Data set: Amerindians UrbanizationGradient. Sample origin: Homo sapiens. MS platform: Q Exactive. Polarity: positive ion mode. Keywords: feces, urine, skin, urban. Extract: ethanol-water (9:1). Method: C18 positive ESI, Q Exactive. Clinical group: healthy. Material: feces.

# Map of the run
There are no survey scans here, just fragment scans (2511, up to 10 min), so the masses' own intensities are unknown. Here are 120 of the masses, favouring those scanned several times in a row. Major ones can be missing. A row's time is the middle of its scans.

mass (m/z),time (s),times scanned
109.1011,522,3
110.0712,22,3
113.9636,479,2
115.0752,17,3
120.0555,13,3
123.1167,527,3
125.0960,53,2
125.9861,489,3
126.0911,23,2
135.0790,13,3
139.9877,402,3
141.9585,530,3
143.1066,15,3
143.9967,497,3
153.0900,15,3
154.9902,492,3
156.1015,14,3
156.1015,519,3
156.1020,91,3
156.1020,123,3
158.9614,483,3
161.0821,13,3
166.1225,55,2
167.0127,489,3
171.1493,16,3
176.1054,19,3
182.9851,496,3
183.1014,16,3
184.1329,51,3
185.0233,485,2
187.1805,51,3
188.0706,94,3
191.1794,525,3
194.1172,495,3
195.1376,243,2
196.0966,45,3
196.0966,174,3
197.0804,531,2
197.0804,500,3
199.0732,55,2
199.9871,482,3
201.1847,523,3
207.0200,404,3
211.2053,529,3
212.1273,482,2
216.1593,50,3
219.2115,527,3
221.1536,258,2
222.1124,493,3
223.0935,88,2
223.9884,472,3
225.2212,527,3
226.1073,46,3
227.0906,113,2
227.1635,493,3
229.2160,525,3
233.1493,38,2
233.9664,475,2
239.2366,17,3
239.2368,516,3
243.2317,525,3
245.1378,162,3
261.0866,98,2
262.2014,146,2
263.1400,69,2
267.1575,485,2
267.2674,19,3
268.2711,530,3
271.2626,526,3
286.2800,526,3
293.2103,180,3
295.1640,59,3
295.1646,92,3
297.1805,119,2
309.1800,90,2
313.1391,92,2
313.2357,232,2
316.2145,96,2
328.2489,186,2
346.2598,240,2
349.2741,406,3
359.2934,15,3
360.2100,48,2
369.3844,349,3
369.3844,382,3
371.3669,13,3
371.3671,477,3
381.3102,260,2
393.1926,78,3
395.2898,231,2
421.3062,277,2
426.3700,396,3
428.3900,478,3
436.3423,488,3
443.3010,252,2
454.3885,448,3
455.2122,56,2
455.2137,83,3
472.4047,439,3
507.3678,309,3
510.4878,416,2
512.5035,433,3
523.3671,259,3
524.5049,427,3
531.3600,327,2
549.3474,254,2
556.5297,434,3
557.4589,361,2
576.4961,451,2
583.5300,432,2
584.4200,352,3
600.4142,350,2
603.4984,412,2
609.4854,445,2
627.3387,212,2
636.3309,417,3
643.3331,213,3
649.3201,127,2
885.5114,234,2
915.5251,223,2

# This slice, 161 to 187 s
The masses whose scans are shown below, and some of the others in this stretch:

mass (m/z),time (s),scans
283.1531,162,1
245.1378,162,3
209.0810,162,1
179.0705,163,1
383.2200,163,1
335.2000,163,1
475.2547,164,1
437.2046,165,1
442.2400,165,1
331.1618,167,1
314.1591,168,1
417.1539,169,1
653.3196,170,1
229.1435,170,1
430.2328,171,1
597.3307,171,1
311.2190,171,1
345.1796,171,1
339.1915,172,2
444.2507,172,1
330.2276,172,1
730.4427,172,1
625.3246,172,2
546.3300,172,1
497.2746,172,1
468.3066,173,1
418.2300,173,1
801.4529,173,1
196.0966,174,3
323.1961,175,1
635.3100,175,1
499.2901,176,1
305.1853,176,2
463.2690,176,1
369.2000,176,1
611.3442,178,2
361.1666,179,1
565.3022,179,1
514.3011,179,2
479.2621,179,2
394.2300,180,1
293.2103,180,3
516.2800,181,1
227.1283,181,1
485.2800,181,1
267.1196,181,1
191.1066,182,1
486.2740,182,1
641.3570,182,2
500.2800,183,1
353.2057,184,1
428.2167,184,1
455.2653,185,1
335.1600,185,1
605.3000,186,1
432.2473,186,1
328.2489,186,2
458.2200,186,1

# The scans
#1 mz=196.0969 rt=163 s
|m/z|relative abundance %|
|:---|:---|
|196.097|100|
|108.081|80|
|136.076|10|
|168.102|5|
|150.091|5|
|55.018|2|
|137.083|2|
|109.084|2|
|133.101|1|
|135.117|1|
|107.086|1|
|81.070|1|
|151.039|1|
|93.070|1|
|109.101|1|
The ion is C10H14NO3+.
Fragment ions:
108.081 = C7H10N+ (loss of C3H4O3)
136.076 = C8H10NO+ (loss of C2H4O2)
150.091 = C9H12NO+ (loss of CH2O2)
168.102 = C9H14NO2+ (loss of CO)
196.097 = C10H14NO3+ precursor

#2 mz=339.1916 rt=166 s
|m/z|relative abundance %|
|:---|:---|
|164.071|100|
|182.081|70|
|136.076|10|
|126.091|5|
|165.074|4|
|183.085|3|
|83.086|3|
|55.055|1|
Likely formula C17H26N2O5 ([M+H]+, ion C17H27N2O5+). This scan alone may not settle the call.
Fragment ions:
126.091 = C7H12NO+
136.076 = C8H10NO+
164.071 = C9H10NO2+
182.081 = C9H12NO3+

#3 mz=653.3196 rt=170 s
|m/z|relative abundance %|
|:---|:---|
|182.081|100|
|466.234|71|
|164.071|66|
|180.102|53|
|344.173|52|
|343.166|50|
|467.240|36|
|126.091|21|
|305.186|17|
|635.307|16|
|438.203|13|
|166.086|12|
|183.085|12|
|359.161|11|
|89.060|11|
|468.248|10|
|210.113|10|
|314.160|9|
Losses from the precursor: H2O to 635.307. By mass alone: 89.060 C4H9O2+.

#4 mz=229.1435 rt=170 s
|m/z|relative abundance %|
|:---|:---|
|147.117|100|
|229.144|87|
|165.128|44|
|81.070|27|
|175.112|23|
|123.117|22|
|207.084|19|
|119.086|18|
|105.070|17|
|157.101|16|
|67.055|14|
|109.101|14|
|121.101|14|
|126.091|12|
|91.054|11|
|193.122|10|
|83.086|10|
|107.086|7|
Probably FA 12:2;O2, C12H20O4, as [M+H]+.
Fragment ions:
67.055 = C5H7+
81.070 = C6H9+
83.086 = C6H11+
91.054 = C7H7+
105.070 = C8H9+
107.086 = C8H11+
109.101 = C8H13+
119.086 = C9H11+
123.117 = C9H15+
147.117 = C11H15+
157.101 = C12H13+
165.128 = C11H17O+ (loss of CH2O2 + H2O)
175.112 = C12H15O+ (loss of 3 H2O)
193.122 = C12H17O2+ (loss of 2 H2O)
229.144 = C12H21O4+ precursor

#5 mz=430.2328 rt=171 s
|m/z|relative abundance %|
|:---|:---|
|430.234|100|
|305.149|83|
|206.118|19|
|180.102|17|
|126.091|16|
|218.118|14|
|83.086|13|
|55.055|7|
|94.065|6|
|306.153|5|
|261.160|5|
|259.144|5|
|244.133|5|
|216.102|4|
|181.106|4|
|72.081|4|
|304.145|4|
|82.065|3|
Candidate ion formulas, none certain: C23H32N3O5+ 0.25. By mass alone: 94.065 C6H8N+, 83.086 C6H11+, 55.055 C4H7+.

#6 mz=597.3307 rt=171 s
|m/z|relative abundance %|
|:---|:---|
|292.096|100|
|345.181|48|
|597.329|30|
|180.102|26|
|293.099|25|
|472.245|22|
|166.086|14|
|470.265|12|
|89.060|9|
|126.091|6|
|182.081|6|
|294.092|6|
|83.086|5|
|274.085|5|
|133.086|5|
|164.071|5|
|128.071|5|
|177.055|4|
By mass alone: 89.060 C4H9O2+, 83.086 C6H11+.

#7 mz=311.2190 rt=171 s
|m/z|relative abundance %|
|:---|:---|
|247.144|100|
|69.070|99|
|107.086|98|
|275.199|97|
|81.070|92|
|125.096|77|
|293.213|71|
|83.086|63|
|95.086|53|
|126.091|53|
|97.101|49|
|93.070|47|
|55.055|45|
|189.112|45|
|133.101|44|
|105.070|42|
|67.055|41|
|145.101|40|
Losses from the precursor: 2 H2O to 275.199. By mass alone: 107.086 C8H11+, 105.070 C8H9+, 97.101 C7H13+, 95.086 C7H11+, 93.070 C7H9+, 83.086 C6H11+, 81.070 C6H9+, 69.070 C5H9+, 67.055 C5H7+, 55.055 C4H7+.

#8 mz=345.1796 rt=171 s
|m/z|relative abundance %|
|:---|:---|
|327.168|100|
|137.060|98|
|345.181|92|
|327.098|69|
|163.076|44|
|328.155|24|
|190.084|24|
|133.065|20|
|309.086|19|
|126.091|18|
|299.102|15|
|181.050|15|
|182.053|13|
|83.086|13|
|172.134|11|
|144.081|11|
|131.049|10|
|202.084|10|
Losses from the precursor: NH3 to 328.155. By mass alone: 144.081 C10H10N+, 83.086 C6H11+.

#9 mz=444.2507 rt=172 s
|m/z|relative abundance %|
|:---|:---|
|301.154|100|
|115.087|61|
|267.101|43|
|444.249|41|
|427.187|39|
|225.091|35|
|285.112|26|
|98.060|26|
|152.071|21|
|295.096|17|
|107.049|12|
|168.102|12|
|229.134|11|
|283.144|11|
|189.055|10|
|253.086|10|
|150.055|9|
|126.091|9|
Best ion formula, uncertain: C24H34N3O5+.
Fragment ions:
98.060 = C5H8NO+
107.049 = C7H7O+
115.087 = C5H11N2O+
126.091 = C7H12NO+
150.055 = C8H8NO2+
152.071 = C8H10NO2+
168.102 = C9H14NO2+
189.055 = C11H9O3+
225.091 = C15H13O2+
229.134 = C14H17N2O+
253.086 = C16H13O3+
267.101 = C17H15O3+
283.144 = C17H19N2O2+
285.112 = C17H17O4+
301.154 = C17H21N2O3+
444.249 = C24H34N3O5+ precursor

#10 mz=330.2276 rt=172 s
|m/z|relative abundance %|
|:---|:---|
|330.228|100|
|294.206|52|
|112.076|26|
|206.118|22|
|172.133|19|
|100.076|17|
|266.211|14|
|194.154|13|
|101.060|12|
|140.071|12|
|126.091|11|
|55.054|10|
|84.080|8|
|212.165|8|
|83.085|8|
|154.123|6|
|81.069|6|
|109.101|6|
Best ion formula, uncertain: C17H32NO5+.
Fragment ions:
55.054 = C4H7+
81.069 = C6H9+
83.085 = C6H11+
84.080 = C5H10N+
100.076 = C5H10NO+
101.060 = C5H9O2+
109.101 = C8H13+
112.076 = C6H10NO+
126.091 = C7H12NO+
140.071 = C7H10NO2+
154.123 = C9H16NO+
172.133 = C9H18NO2+
194.154 = C12H20NO+
212.165 = C12H22NO2+
266.211 = C16H28NO2+ (loss of CH2O2 + H2O)
294.206 = C17H28NO3+ (loss of 2 H2O)
330.228 = C17H32NO5+ precursor

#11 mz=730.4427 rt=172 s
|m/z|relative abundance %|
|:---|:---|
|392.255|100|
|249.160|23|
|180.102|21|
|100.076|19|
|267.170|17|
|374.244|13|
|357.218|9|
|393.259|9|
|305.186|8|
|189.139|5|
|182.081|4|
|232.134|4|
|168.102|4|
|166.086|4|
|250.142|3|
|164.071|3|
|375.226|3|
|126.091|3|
Candidate ion formulas, none certain: C41H65NO8P+ 0.15.

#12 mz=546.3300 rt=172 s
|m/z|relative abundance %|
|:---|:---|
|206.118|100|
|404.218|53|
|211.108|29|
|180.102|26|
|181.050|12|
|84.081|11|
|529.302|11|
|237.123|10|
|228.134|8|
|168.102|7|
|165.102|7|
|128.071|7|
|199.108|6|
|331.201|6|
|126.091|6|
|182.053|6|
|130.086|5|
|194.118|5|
Likely formula C28H43N5O6 ([M+H]+, ion C28H44N5O6+). This scan alone may not settle the call.
Fragment ions:
84.081 = C5H10N+
126.091 = C7H12NO+
128.071 = C6H10NO2+
130.086 = C6H12NO2+
165.102 = C9H13N2O+
168.102 = C9H14NO2+
180.102 = C10H14NO2+
194.118 = C11H16NO2+
199.108 = C9H15N2O3+
206.118 = C12H16NO2+
211.108 = C10H15N2O3+
228.134 = C10H18N3O3+
237.123 = C12H17N2O3+
331.201 = C19H27N2O3+
404.218 = C21H30N3O5+
529.302 = C28H41N4O6+ (loss of NH3)

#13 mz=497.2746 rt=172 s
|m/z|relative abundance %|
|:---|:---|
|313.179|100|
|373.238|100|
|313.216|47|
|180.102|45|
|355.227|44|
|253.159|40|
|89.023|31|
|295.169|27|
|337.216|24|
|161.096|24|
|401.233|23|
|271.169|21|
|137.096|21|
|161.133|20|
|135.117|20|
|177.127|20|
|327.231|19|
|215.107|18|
Best ion formula, uncertain: C26H41O9+. Another ion of the same compound would help confirm this.
Fragment ions:
89.023 = C3H5O3+
137.096 = C9H13O+
161.096 = C11H13O+
161.133 = C12H17+
177.127 = C12H17O+
215.107 = C14H15O2+
253.159 = C18H21O+
271.169 = C18H23O2+
313.216 = C21H29O2+
327.231 = C22H31O2+
337.216 = C23H29O2+
355.227 = C23H31O3+
373.238 = C23H33O4+
401.233 = C24H33O5+

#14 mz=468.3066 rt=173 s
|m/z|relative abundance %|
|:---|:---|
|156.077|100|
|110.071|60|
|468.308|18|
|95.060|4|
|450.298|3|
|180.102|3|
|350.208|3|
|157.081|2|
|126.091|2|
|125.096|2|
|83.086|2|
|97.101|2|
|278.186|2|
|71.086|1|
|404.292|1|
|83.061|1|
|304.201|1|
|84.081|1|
Likely formula C24H41N3O6 ([M+H]+, ion C24H42N3O6+). Class: Carboxylic acids and derivatives.
Fragment ions:
110.071 = C5H8N3+
156.077 = C6H10N3O2+
468.308 = C24H42N3O6+ precursor

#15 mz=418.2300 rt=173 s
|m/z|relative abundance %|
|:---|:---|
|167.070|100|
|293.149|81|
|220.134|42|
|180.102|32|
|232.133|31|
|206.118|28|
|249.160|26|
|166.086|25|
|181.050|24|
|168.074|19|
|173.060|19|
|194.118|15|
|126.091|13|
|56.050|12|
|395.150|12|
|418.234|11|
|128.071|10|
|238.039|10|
Best ion formula, uncertain: C22H32N3O5+.
Fragment ions:
56.050 = C3H6N+
126.091 = C7H12NO+
128.071 = C6H10NO2+
166.086 = C9H12NO2+
167.070 = C9H11O3+
173.060 = C11H9O2+
180.102 = C10H14NO2+
181.050 = C9H9O4+
194.118 = C11H16NO2+
206.118 = C12H16NO2+
220.134 = C13H18NO2+
232.133 = C14H18NO2+
249.160 = C14H21N2O2+
293.149 = C15H21N2O4+
418.234 = C22H32N3O5+ precursor

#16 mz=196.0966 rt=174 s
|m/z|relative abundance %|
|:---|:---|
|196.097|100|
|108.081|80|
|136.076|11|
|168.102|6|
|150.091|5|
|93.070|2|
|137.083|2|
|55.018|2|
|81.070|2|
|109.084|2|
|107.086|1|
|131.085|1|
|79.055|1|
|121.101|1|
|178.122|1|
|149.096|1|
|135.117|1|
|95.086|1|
The ion is C10H14NO3+. Possibly formed in the source.
Fragment ions:
108.081 = C7H10N+ (loss of C3H4O3)
136.076 = C8H10NO+ (loss of C2H4O2)
150.091 = C9H12NO+ (loss of CH2O2)
168.102 = C9H14NO2+ (loss of CO)
196.097 = C10H14NO3+ precursor

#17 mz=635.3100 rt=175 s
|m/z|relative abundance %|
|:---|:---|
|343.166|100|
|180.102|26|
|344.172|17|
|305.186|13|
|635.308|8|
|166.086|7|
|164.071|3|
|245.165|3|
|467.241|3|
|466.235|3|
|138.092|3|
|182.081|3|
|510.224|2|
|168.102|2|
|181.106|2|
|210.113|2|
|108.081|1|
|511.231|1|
Best ion formula, uncertain: C34H43N4O8+. This scan alone may not settle the call.
Fragment ions:
166.086 = C9H12NO2+
180.102 = C10H14NO2+
305.186 = C17H25N2O3+
343.166 = C19H23N2O4+
635.308 = C34H43N4O8+ precursor

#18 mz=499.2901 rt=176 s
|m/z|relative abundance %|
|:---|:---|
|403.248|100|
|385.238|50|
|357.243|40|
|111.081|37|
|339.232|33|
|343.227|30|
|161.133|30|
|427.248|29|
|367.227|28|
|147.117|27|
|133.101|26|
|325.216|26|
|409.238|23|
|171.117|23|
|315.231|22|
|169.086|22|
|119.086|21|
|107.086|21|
Best ion formula, uncertain: C26H43O9+.
Fragment ions:
107.086 = C8H11+
111.081 = C7H11O+
119.086 = C9H11+
133.101 = C10H13+
147.117 = C11H15+
161.133 = C12H17+
169.086 = C9H13O3+
171.117 = C13H15+
315.231 = C21H31O2+
339.232 = C23H31O2+
357.243 = C23H33O3+
367.227 = C24H31O3+
385.238 = C24H33O4+
403.248 = C24H35O5+
409.238 = C26H33O4+
427.248 = C26H35O5+

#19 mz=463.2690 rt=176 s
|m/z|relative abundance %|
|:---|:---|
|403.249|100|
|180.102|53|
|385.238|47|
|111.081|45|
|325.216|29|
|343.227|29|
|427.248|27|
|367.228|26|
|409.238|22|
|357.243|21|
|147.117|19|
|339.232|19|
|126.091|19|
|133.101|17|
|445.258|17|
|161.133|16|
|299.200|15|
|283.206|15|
Likely formula C26H38O7 ([M+H]+, ion C26H39O7+).
Fragment ions:
111.081 = C7H11O+
133.101 = C10H13+
147.117 = C11H15+
161.133 = C12H17+
283.206 = C20H27O+
299.200 = C20H27O2+
325.216 = C22H29O2+
339.232 = C23H31O2+
343.227 = C22H31O3+
357.243 = C23H33O3+
367.228 = C24H31O3+
385.238 = C24H33O4+ (loss of C2H6O3)
403.249 = C24H35O5+ (loss of C2H4O2)
409.238 = C26H33O4+ (loss of 3 H2O)
427.248 = C26H35O5+ (loss of 2 H2O)
445.258 = C26H37O6+ (loss of H2O)

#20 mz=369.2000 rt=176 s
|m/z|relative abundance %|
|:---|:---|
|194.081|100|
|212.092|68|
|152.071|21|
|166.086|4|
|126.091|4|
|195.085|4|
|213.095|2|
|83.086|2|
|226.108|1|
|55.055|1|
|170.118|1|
Candidate ion formulas, none certain: C18H29N2O6+ 0.17.

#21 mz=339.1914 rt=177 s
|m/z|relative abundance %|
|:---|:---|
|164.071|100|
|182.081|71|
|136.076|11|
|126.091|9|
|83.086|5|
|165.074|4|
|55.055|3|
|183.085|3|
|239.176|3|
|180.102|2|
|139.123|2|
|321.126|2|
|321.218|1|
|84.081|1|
Likely formula C17H26N2O5 ([M+H]+, ion C17H27N2O5+). This scan alone may not settle the call.
Fragment ions:
83.086 = C6H11+
126.091 = C7H12NO+
136.076 = C8H10NO+
164.071 = C9H10NO2+
182.081 = C9H12NO3+

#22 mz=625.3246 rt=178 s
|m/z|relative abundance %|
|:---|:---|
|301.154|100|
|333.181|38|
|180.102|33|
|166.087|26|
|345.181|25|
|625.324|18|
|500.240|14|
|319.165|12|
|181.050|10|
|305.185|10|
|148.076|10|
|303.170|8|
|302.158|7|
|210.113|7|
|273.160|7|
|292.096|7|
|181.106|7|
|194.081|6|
Likely formula C33H44N4O8 ([M+H]+, ion C33H45N4O8+). This scan alone may not settle the call.
Fragment ions:
148.076 = C9H10NO+
166.087 = C9H12NO2+
180.102 = C10H14NO2+
194.081 = C10H12NO3+
210.113 = C11H16NO3+
273.160 = C16H21N2O2+
292.096 = C18H14NO3+
301.154 = C17H21N2O3+
303.170 = C17H23N2O3+
305.185 = C17H25N2O3+
319.165 = C17H23N2O4+
333.181 = C18H25N2O4+
345.181 = C19H25N2O4+
625.324 = C33H45N4O8+ precursor

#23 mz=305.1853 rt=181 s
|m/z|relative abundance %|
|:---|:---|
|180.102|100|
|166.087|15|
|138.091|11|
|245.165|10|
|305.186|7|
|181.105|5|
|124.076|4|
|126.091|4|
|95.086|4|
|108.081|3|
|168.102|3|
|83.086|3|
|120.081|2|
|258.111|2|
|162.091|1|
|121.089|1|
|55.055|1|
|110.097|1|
The ion is C17H25N2O3+.
Fragment ions:
124.076 = C7H10NO+
126.091 = C7H12NO+
138.091 = C8H12NO+
166.087 = C9H12NO2+
180.102 = C10H14NO2+
245.165 = C15H21N2O+ (loss of C2H4O2)
305.186 = C17H25N2O3+ precursor

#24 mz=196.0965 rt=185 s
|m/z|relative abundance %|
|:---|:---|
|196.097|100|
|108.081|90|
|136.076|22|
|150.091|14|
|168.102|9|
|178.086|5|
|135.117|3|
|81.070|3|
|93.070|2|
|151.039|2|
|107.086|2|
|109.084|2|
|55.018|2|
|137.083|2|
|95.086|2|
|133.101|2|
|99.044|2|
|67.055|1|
The ion is C10H14NO3+.
Fragment ions:
108.081 = C7H10N+ (loss of C3H4O3)
136.076 = C8H10NO+ (loss of C2H4O2)
150.091 = C9H12NO+ (loss of CH2O2)
168.102 = C9H14NO2+ (loss of CO)
178.086 = C10H12NO2+ (loss of H2O)
196.097 = C10H14NO3+ precursor

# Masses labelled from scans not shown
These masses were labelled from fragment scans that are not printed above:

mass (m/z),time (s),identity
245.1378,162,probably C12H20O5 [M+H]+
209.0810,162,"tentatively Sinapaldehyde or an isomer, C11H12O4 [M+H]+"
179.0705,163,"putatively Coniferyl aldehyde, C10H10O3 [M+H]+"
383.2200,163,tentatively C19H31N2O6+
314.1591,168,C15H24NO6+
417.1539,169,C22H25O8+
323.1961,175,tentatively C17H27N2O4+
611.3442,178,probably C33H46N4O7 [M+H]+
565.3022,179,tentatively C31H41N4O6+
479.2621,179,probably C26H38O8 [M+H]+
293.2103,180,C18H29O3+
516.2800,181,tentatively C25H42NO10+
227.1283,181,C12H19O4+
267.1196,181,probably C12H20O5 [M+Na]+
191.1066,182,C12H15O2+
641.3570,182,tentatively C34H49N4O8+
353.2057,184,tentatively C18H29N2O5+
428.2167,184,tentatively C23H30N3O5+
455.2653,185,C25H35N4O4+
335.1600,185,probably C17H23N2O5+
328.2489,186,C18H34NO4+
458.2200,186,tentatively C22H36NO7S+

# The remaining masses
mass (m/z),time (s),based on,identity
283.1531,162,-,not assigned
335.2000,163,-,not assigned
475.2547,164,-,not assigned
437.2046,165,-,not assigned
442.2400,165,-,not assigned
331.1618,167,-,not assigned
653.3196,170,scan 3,not assigned
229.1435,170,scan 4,"likely FA 12:2;O2, C12H20O4 [M+H]+"
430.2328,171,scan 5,not assigned
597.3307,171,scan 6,not assigned
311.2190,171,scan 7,not assigned
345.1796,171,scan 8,not assigned
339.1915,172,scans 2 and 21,probably C17H26N2O5 [M+H]+
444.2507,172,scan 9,tentatively C24H34N3O5+
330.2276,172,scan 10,tentatively C17H32NO5+
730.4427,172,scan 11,not assigned
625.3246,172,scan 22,probably C33H44N4O8 [M+H]+
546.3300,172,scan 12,probably C28H43N5O6 [M+H]+
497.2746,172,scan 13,tentatively C26H41O9+
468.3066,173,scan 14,probably C24H41N3O6 [M+H]+
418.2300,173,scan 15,tentatively C22H32N3O5+
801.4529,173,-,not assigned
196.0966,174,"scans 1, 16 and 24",C10H14NO3+
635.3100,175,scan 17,tentatively C34H43N4O8+
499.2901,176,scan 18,tentatively C26H43O9+
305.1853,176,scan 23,C17H25N2O3+
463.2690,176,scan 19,probably C26H38O7 [M+H]+
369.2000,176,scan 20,not assigned
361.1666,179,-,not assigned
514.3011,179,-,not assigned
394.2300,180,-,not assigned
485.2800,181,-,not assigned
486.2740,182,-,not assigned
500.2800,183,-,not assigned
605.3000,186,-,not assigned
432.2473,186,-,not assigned